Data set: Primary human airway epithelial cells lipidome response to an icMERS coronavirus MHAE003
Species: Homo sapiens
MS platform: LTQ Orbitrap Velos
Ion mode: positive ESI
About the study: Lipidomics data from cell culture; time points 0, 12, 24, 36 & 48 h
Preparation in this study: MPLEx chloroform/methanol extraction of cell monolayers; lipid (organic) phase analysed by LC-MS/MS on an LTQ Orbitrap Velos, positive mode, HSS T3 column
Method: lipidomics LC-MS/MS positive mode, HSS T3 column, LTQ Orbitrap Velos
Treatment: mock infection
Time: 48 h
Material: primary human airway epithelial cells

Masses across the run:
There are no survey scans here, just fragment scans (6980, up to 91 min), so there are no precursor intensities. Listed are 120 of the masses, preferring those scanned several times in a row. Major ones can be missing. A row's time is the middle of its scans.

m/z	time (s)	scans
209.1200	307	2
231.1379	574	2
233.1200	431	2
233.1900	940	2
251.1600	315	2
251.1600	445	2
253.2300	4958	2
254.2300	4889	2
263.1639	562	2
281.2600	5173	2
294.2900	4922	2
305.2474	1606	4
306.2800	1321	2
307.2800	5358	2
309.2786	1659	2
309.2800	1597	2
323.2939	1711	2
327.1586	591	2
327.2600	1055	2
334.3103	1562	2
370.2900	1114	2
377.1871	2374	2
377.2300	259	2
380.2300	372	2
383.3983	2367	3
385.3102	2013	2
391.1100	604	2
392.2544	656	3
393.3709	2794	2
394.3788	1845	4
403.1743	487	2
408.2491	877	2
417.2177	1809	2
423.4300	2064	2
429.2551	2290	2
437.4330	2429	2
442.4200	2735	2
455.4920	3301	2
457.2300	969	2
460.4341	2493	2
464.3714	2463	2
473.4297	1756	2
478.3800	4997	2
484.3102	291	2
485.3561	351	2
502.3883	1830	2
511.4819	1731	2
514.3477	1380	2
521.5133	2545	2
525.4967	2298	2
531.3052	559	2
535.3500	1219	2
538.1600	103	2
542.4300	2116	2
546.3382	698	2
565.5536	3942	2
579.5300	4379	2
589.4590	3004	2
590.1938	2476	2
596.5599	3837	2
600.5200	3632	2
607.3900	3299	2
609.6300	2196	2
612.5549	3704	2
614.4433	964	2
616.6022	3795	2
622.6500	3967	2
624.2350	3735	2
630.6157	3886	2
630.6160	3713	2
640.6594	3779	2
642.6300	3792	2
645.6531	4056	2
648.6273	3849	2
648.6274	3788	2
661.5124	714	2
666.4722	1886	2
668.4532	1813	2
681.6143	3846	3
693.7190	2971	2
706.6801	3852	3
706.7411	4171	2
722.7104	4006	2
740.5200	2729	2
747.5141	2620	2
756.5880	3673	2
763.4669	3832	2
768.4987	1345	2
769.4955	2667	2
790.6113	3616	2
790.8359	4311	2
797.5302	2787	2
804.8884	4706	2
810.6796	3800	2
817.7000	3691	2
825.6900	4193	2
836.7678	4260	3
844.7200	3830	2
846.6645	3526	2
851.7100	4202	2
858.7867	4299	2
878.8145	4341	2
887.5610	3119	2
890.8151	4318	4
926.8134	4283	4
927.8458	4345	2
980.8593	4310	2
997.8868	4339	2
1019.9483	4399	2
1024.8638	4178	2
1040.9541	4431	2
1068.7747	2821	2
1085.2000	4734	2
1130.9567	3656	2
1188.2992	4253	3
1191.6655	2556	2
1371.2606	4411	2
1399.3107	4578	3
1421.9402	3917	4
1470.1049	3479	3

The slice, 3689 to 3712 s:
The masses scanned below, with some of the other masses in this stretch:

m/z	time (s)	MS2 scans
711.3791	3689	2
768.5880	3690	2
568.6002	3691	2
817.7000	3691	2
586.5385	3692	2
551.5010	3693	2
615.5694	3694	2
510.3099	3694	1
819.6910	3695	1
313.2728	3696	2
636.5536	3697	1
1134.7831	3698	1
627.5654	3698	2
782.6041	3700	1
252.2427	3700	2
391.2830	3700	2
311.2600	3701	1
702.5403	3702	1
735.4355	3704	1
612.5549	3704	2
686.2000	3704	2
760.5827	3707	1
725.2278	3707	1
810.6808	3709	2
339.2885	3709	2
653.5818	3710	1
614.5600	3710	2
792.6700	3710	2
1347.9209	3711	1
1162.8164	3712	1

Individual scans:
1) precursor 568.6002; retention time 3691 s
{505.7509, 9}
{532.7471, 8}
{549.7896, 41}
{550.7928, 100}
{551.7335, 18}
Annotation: Ion formula probably C37H78NO2+. A better scan would help confirm this.

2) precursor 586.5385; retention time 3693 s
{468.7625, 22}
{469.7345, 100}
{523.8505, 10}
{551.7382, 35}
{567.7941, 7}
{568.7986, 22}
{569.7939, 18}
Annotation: Ion formula probably C35H72NO5+. A better scan would help confirm this. Much of the strong signal is not assigned to this ion.

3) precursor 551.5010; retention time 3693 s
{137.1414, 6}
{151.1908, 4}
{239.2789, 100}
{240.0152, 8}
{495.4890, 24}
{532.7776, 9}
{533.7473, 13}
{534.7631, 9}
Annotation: Composition C35H67O4+; not identified further. A better scan would help confirm this.

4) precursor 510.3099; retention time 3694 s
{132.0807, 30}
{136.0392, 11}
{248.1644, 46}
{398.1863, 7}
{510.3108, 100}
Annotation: Likely Cyasorb, CCCCCCCCOc1ccc(-c2nc(-c3ccc(C)cc3C)nc(-c3ccc(C)cc3C)n2)c(O)c1 (C33H39N3O2, [M+H]+). Likely class: Phenol ethers.
Peak formulas, by exact mass:
  510.3108 C33H40N3O2+ (precursor)
  398.1863 C25H24N3O2+
  248.1644 C15H22NO2+
  136.0392 C7H6NO2+
  132.0807 C9H10N+
Ranked candidates for C33H39N3O2 [M+H]+:
  Cyasorb, CCCCCCCCOc1ccc(-c2nc(-c3ccc(C)cc3C)nc(-c3ccc(C)cc3C)n2)c(O)c1 (0.82)
  CCCCC(CC)COc1ccc(-c2nc(-c3ccc(C)cc3C)nc(-c3ccc(C)cc3C)n2)c(O)c1 (0.03)
  none of these (0.15)

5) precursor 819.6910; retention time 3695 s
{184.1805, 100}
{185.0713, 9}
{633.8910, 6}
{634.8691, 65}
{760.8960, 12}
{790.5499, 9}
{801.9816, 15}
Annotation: Ion formula probably C46H96N2O7P+. A better scan would help confirm this.

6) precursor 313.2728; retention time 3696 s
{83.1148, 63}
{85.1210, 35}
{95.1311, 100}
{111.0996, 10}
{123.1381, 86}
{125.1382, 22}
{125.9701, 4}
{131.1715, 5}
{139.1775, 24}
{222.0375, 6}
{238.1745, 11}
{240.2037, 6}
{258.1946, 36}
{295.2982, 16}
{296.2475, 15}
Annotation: Composition C19H37O3+; not identified further. A better scan would help confirm this. Much of the strong signal is not assigned to this ion.

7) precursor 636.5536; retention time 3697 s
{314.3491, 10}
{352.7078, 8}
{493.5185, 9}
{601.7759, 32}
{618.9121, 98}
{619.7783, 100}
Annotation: Ion formula probably C39H74NO5+. A better scan would help confirm this.

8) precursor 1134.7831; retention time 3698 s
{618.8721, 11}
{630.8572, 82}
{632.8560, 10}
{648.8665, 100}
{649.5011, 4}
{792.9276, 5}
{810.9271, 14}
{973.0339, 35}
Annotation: Composition C60H112NO18+; not identified further. A better scan would help confirm this. Much of the strong signal is not assigned to this ion.

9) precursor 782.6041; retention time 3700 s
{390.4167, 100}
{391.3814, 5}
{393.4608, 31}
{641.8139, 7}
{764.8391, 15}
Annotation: Ion formula probably C45H85NO7P+. A better scan would help confirm this. Much of the strong signal is not assigned to this ion.

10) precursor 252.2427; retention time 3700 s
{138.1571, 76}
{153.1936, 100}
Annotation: Composition C15H30N3+; not identified further. A better scan would help confirm this. Much of the strong signal is not assigned to this ion.

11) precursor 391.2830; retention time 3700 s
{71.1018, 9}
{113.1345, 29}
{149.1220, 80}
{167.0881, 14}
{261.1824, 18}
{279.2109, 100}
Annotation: Ion formula probably C24H39O4+.

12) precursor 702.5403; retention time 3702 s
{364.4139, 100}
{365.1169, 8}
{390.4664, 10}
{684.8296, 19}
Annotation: Composition C39H77NO7P+; not identified further. A better scan would help confirm this. Much of the strong signal is not assigned to this ion.

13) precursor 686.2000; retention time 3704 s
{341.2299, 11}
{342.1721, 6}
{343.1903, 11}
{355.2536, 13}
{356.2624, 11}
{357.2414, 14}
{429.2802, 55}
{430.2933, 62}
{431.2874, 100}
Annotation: Likely siloxane background ion. A better scan would help confirm this.

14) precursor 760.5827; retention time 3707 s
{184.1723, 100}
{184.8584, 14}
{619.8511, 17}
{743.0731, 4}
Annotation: Ion formula probably C42H83NO8P+. Much of the strong signal is not assigned to this ion.

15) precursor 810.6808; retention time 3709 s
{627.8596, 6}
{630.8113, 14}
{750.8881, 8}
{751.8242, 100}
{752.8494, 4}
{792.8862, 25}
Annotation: Ion formula probably C48H92NO8+. Another ion of the same compound would help confirm this. Much of the strong signal is not assigned to this ion.

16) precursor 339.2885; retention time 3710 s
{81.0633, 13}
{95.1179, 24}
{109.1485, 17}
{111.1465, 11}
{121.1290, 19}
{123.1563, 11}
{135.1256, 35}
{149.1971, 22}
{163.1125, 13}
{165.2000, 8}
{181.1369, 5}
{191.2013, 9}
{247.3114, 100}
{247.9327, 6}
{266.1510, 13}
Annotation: Composition C21H39O3+; not identified further. A better scan would help confirm this. Much of the strong signal is not assigned to this ion.

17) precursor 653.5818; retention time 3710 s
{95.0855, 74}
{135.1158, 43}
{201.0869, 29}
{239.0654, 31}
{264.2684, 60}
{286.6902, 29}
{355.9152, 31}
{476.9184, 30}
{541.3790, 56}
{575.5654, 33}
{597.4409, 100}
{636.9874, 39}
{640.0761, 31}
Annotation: Ion formula probably C39H77N2O5+. Another ion of the same compound would help confirm this.

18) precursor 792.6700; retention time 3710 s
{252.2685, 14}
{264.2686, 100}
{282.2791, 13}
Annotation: Likely the lipid HexCer 42:2;O2 (C48H91NO8, [M+H-H2O]+).
Peak formulas, by exact mass:
  282.2791 C18H36NO+
  264.2686 C18H34N+
  252.2685 C17H34N+

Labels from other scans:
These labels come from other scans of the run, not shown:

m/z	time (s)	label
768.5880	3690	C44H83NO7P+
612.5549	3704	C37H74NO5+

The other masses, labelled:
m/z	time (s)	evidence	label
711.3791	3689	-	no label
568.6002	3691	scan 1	tentatively C37H78NO2+
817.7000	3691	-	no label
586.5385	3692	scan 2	tentatively C35H72NO5+ (the spectrum may be mixed)
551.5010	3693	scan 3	probably C35H67O4+
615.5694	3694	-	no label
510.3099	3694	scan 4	likely Cyasorb, C33H39N3O2 [M+H]+, usually a lab contaminant
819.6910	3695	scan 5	tentatively C46H96N2O7P+
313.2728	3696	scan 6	probably C19H37O3+ (the spectrum may be mixed)
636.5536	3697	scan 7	tentatively C39H74NO5+
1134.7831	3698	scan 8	probably C60H112NO18+ (the spectrum may be mixed)
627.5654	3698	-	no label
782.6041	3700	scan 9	tentatively C45H85NO7P+ (the spectrum may be mixed)
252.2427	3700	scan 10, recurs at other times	probably C15H30N3+ (the spectrum may be mixed) (perhaps background, or a peak's tail)
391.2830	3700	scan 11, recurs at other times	tentatively C24H39O4+ (perhaps background, or a peak's tail)
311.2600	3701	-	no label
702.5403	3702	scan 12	probably C39H77NO7P+ (the spectrum may be mixed)
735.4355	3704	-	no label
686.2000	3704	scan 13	probably a siloxane background ion
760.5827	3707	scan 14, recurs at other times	tentatively C42H83NO8P+ (the spectrum may be mixed) (perhaps background, or a peak's tail)
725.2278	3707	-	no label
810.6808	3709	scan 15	tentatively C48H92NO8+ (the spectrum may be mixed)
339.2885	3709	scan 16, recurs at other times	probably C21H39O3+ (the spectrum may be mixed) (perhaps background, or a peak's tail)
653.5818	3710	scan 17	tentatively C39H77N2O5+
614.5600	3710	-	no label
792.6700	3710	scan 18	likely HexCer 42:2;O2, C48H91NO8 [M+H-H2O]+
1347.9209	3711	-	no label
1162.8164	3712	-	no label